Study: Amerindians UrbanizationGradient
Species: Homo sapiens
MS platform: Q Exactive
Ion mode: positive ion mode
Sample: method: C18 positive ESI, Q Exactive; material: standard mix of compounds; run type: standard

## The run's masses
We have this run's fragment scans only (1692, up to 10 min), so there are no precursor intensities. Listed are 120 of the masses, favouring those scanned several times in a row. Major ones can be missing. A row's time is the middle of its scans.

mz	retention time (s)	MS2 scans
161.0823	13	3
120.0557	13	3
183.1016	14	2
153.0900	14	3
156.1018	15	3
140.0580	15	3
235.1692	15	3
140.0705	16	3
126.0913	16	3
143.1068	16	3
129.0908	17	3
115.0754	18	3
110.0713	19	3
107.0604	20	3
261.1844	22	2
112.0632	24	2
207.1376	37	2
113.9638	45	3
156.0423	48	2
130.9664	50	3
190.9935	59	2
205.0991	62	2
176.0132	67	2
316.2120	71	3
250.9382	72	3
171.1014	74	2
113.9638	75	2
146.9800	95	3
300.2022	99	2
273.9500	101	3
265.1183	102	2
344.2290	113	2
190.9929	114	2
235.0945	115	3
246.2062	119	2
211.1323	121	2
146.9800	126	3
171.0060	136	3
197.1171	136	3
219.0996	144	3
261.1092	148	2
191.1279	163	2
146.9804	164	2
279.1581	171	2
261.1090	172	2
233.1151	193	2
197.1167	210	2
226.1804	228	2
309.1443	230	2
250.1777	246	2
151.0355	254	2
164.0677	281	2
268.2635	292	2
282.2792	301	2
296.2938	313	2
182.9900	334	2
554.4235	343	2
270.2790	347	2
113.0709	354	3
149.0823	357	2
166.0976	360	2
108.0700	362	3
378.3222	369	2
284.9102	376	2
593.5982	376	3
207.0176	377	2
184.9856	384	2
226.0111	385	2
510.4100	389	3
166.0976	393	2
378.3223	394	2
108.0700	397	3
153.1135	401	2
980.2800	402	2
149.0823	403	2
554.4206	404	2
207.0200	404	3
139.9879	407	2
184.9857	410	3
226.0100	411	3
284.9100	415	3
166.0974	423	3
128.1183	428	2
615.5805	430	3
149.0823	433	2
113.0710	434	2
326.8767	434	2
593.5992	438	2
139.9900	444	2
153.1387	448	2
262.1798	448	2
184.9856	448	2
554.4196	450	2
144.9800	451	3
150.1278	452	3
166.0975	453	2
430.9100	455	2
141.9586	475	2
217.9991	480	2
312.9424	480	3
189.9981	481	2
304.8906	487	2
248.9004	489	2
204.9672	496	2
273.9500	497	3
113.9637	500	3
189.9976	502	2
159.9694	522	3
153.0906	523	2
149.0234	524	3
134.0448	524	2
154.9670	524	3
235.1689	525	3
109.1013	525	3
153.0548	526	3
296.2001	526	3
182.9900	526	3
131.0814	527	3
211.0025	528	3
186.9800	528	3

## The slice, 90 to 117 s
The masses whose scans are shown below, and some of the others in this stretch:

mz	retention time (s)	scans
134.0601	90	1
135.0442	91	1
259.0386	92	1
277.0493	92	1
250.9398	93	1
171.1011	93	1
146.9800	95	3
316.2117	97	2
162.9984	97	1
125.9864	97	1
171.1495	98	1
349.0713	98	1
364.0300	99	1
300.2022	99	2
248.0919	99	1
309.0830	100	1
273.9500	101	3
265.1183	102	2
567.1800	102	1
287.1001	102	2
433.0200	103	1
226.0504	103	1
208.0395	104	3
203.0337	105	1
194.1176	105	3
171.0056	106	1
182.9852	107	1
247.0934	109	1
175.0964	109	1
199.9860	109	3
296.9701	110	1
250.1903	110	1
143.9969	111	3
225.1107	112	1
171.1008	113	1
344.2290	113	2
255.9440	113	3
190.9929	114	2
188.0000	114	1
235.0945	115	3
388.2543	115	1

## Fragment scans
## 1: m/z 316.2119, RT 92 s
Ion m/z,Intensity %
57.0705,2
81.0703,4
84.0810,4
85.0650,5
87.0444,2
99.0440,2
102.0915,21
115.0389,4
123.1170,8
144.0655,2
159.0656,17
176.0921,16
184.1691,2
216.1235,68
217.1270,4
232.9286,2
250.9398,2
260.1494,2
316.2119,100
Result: [M+H]+ of C16H29NO5; best candidate, uncertain: COC(=O)CCC(=O)OCCN1C(C)(C)CC(O)CC1(C)C.
Possible structures for C16H29NO5 [M+H]+ (probability):
- 0.65 COC(=O)CCC(=O)OCCN1C(C)(C)CC(O)CC1(C)C
- 0.06 C=C(CC(=O)OC)OOCCN1C(C)(C)CC(O)CC1(C)C
- 0.03 COC(=O)CCC(=O)OCCN1C(C)(C)CCC(O)C1(C)C
- 0.26 none of these
Peaks:
- m/z 81.0703 C6H9+
- m/z 84.0810 C5H10N+
- m/z 85.0650 C5H9O+
- m/z 102.0915 C5H12NO+
- m/z 115.0389 C5H7O3+
- m/z 123.1170 C9H15+
- m/z 159.0656 C7H11O4+
- m/z 176.0921 C7H14NO4+
- m/z 216.1235 C10H18NO4+
- m/z 316.2119 precursor

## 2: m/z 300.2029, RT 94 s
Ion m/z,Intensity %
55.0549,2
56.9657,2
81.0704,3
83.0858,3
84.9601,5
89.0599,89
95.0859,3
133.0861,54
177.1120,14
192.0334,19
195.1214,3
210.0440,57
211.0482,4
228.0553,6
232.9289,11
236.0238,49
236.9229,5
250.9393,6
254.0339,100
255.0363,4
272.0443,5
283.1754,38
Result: The ion is C12H30NO7+. Much of the strong signal is not assigned to this ion.

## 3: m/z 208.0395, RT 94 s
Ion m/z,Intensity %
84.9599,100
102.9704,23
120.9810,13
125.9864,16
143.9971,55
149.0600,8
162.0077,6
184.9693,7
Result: Probably not a sample metabolite as such: calcium adduct ion, CaC7H10N3O2+.

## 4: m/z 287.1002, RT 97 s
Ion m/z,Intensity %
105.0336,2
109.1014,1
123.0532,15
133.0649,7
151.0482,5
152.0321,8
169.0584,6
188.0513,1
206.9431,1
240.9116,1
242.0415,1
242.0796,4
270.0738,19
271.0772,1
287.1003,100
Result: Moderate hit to Phenylacetylglutamine, NC(=O)CCC(NC(=O)Cc1ccccc1)C(=O)O; C13H16N2O4 as [M+Na]+. The formula is firmer than the structure.
Peaks:
- m/z 123.0532 C4H8N2NaO+
- m/z 151.0482 C5H8N2NaO2+
- m/z 152.0321 C5H7NNaO3+
- m/z 169.0584 C5H10N2NaO3+
- m/z 270.0738 C13H13NNaO4+ loss of NH3
- m/z 287.1003 precursor

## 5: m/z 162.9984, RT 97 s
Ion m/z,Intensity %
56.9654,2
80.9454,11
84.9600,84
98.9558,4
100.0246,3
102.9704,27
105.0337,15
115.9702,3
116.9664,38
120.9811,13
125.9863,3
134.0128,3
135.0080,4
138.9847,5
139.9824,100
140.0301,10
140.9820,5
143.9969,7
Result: Likely inorganic or metal-containing ion. A better scan would help confirm this.

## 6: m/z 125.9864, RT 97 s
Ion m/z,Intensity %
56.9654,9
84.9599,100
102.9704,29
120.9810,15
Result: Probably not a sample metabolite as such: calcium adduct ion, CaC3H4NO2+.

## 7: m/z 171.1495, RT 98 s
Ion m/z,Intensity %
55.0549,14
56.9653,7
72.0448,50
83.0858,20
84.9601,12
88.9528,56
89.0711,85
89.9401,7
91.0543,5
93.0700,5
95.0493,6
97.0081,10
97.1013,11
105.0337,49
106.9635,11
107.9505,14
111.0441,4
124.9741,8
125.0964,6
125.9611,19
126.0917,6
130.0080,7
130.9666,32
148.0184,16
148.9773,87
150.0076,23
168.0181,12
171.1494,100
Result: Ion C9H19N2O+, likely [M+H]+ of C9H18N2O; structure open. Much of the strong signal is not assigned to this ion.

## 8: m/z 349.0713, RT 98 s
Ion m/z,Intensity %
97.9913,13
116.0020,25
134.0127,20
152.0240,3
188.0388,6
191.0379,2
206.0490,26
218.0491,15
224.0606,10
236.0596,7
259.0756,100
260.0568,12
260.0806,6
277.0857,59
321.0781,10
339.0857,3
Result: Probably not a sample metabolite as such: calcium adduct ion, CaC14H17N2O6+.

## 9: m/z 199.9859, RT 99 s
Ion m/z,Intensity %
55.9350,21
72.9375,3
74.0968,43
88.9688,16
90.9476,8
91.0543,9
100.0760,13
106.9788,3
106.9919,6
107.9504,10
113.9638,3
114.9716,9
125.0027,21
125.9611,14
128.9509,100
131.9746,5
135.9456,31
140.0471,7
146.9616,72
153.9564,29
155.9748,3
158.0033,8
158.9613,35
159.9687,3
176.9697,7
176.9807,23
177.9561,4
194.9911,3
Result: Likely inorganic or metal-containing ion.

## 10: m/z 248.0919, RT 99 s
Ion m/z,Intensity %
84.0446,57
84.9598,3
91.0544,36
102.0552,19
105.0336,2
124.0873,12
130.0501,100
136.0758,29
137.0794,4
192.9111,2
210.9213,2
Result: [M+H-H2O]+ of C13H15NO5; a weak lead is N-Phenylacetylglutamic acid, O=C(O)CCC(NC(=O)Cc1ccccc1)C(=O)O or something close to it. Likely class: Carboxylic acids and derivatives.
Possible structures for C13H15NO5 [M+H-H2O]+ (probability):
- 0.44 N-Phenylacetylglutamic acid, O=C(O)CCC(NC(=O)Cc1ccccc1)C(=O)O
- 0.56 none of these
Peaks:
- m/z 84.0446 C4H6NO+
- m/z 91.0544 C7H7+
- m/z 102.0552 C4H8NO2+
- m/z 130.0501 C5H8NO3+
- m/z 136.0758 C8H10NO+

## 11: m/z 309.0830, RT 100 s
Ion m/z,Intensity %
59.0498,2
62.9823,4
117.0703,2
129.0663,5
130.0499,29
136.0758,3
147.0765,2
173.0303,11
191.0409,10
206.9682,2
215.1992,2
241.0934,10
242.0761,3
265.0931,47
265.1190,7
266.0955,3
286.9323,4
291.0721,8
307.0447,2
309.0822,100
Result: Comes out with scan 4, and the two masses fit one molecule, C13H16N2O4, as [M+Na]+ there and [M+2Na-H]+ here. Without that clue: Losses from the precursor: H2O to 291.0721, CO2 to 265.0931. Ranked ion formulas (unconfirmed): C12H13N4O6+ 0.80. The first would be C12H12N4O6 as [M+H]+. Under C12H13N4O6+: fragment formulas: 291.0721 C12H11N4O5+, 265.0931 C11H13N4O4+, 191.0409 C4H7N4O5+, 173.0303 C4H5N4O4+, 136.0758 C8H10NO+, 130.0499 C5H8NO3+, 129.0663 C5H9N2O2+, 117.0703 C9H9+, 59.0498 C3H7O+.

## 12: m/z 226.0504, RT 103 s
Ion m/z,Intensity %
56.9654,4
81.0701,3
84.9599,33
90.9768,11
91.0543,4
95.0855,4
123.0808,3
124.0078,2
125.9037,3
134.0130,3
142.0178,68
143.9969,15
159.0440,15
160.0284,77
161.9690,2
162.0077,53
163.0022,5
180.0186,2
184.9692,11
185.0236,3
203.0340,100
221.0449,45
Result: Probably not a sample metabolite as such: calcium adduct ion, CaC7H12N3O3+.

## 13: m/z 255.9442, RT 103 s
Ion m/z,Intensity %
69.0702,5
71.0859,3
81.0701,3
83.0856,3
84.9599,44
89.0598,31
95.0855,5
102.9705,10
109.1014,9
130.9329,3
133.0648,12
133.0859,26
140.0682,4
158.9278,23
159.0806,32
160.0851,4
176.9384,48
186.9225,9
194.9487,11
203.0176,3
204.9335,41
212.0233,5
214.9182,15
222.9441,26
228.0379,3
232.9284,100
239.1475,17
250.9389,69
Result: Likely inorganic or metal-containing ion.

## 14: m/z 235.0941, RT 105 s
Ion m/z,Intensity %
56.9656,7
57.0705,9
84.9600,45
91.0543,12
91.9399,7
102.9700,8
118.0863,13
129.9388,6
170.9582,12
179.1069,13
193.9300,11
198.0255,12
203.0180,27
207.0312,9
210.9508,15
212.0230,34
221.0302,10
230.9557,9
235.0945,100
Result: The ion is C11H16NaO4+. This ion alone may not settle the call.

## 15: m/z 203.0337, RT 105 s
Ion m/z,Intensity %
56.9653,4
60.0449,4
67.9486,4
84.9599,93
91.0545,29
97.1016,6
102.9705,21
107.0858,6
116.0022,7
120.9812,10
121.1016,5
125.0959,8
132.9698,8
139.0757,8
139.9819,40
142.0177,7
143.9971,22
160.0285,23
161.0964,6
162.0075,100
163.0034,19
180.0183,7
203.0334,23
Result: Probably not a sample metabolite as such: calcium adduct ion, CaC5H11N2O4+.

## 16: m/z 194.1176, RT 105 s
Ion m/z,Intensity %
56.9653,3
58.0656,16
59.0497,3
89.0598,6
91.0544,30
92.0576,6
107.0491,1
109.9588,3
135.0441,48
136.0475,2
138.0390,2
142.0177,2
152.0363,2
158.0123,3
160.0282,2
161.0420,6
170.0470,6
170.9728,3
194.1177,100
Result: Ion C11H16NO2+, likely [M+H]+ of C11H15NO2; structure open. A better scan would help confirm this.
Possible structures for C11H15NO2 [M+H]+ (probability):
- 0.03 4-[2-(methylamino)propyl]benzoic acid, CNC(C)Cc1ccc(C(=O)O)cc1
- 0.03 1,3-Benzodioxolylbutanamine, CCC(N)Cc1ccc2c(c1)OCO2
- 0.03 CNC(C)Cc1cccc(C(=O)O)c1 (in silico)
- 0.03 Butyl 4-aminobenzoate, CCCCOC(=O)c1ccc(N)cc1
- 0.88 none of these
Peaks:
- m/z 58.0656 C3H8N+
- m/z 59.0497 C3H7O+
- m/z 91.0544 C7H7+
- m/z 135.0441 C8H7O2+ loss of C3H9N
- m/z 194.1177 precursor

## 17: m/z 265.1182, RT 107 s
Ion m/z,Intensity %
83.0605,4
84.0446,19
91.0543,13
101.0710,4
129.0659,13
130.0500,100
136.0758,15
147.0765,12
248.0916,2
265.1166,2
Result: Appears at about the same time as scan 4, and the two masses fit one molecule, C13H16N2O4, as [M+Na]+ there and [M+H]+ here. Neutral formula C13H16N2O4 ([M+H]+); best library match Phenylacetylglutamine, SMILES C(C(=O)NC(CCC(N)=O)C(=O)O)c1ccccc1.
Peaks:
- m/z 83.0605 C4H7N2+
- m/z 84.0446 C4H6NO+
- m/z 91.0543 C7H7+ benzyl/tropylium
- m/z 101.0710 C4H9N2O+
- m/z 129.0659 C5H9N2O2+
- m/z 130.0500 C5H8NO3+
- m/z 136.0758 C8H10NO+
- m/z 147.0765 C5H11N2O3+
- m/z 248.0916 C13H14NO4+ loss of NH3
- m/z 265.1166 precursor

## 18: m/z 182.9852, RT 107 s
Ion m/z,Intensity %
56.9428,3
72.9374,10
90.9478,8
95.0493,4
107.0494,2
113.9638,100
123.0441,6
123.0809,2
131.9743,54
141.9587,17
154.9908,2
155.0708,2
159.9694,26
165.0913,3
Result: Likely inorganic or metal-containing ion.

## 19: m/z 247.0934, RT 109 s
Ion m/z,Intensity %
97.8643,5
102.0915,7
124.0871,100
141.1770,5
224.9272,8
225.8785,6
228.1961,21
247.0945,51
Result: Tentative composition C12H16NaO4+. This ion alone may not settle the call.

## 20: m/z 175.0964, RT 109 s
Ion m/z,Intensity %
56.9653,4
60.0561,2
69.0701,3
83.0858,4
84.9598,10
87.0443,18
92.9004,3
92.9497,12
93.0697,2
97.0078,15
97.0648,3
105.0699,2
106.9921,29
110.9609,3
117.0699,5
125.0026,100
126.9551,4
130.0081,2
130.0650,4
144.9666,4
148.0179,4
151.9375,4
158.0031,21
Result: Tentative composition C8H15O4+. This ion alone may not settle the call. Much of the strong signal is not assigned to this ion.

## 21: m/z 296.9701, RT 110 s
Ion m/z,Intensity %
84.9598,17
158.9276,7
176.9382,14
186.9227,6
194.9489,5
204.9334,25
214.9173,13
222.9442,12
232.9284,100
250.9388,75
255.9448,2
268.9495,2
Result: Likely inorganic or metal-containing ion.

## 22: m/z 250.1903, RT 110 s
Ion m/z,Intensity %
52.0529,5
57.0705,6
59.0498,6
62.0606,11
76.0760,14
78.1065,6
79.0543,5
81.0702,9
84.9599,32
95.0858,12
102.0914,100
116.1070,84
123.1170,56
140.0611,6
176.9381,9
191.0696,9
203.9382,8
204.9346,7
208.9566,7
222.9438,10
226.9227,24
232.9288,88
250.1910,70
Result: By mass alone: 123.1170 C9H15+, 116.1070 C6H14NO+, 102.0914 C5H12NO+, 95.0858 C7H11+, 81.0702 C6H9+, 79.0543 C6H7+, 76.0760 C3H10NO+, 62.0606 C2H8NO+, 59.0498 C3H7O+, 57.0705 C4H9+.

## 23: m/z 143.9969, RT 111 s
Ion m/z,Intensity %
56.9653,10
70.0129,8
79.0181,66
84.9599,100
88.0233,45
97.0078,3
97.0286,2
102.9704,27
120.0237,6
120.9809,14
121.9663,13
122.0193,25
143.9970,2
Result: Likely inorganic or metal-containing ion. A better scan would help confirm this.

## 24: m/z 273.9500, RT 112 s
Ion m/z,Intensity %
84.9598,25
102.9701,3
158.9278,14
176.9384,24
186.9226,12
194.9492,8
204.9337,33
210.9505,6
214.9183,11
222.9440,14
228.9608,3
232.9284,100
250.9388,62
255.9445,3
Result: Likely inorganic or metal-containing ion.

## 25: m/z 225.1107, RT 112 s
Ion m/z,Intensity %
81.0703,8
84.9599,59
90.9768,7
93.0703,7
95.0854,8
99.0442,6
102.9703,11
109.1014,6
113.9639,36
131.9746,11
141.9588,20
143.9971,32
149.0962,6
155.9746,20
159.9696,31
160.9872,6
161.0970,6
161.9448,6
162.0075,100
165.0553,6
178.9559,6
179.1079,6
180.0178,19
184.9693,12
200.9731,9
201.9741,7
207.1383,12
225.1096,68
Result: Tentative composition C10H18NaO4+. A better scan would help confirm this. Much of the strong signal is not assigned to this ion.

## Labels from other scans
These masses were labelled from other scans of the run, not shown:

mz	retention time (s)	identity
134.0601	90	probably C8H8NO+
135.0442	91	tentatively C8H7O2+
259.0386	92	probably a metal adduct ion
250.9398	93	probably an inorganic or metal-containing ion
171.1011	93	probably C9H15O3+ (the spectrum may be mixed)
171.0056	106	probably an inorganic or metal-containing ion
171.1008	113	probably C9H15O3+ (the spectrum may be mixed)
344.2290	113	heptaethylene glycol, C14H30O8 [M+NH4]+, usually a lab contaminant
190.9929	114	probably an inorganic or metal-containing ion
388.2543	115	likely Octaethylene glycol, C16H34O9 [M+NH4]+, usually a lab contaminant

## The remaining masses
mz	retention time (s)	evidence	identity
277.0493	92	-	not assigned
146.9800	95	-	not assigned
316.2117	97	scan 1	tentatively COC(=O)CCC(=O)OCCN1C(C)(C)CC(O)CC1(C)C, C16H29NO5 [M+H]+, usually a lab contaminant
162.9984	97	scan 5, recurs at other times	probably an inorganic or metal-containing ion (perhaps background, or a peak's tail)
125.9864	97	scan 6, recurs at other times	probably a calcium adduct ion (perhaps background, or a peak's tail)
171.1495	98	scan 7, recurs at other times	probably C9H18N2O [M+H]+ (the spectrum may be mixed) (perhaps background, or a peak's tail)
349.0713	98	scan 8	probably a calcium adduct ion
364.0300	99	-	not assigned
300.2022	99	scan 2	probably C12H30NO7+ (the spectrum may be mixed)
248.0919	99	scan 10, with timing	tentatively N-Phenylacetylglutamic acid or an isomer, C13H15NO5 [M+H-H2O]+, though it may just be [M+H-NH3]+ of the molecule that gives 265.1183 (putatively Phenylacetylglutamine)
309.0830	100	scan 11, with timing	probably [M+2Na-H]+ of the molecule that gives 265.1183 (putatively Phenylacetylglutamine)
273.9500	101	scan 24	probably an inorganic or metal-containing ion
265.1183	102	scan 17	putatively Phenylacetylglutamine, C13H16N2O4 [M+H]+
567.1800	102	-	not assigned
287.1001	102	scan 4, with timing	probably [M+Na]+ of the molecule that gives 265.1183 (putatively Phenylacetylglutamine)
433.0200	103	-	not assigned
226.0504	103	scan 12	probably a calcium adduct ion
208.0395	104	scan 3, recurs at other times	probably a calcium adduct ion (perhaps background, or a peak's tail)
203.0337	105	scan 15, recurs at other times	probably a calcium adduct ion (perhaps background, or a peak's tail)
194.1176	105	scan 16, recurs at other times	probably C11H15NO2 [M+H]+ (perhaps background, or a peak's tail)
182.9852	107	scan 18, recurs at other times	probably an inorganic or metal-containing ion (perhaps background, or a peak's tail)
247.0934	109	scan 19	tentatively C12H16NaO4+
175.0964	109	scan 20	tentatively C8H15O4+ (the spectrum may be mixed)
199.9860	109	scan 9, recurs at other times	probably an inorganic or metal-containing ion (perhaps background, or a peak's tail)
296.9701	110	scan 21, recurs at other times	probably an inorganic or metal-containing ion (perhaps background, or a peak's tail)
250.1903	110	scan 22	not assigned
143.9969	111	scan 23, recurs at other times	probably an inorganic or metal-containing ion (perhaps background, or a peak's tail)
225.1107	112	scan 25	tentatively C10H18NaO4+ (the spectrum may be mixed)
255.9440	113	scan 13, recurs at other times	probably an inorganic or metal-containing ion (perhaps background, or a peak's tail)
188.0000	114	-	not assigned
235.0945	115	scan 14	probably C11H16NaO4+

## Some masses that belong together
- At 102 s, 3 masses probably come from one molecule, putatively Phenylacetylglutamine (C13H16N2O4): 265.1183 [M+H]+, 287.1001 [M+Na]+ and 309.0830 [M+2Na-H]+.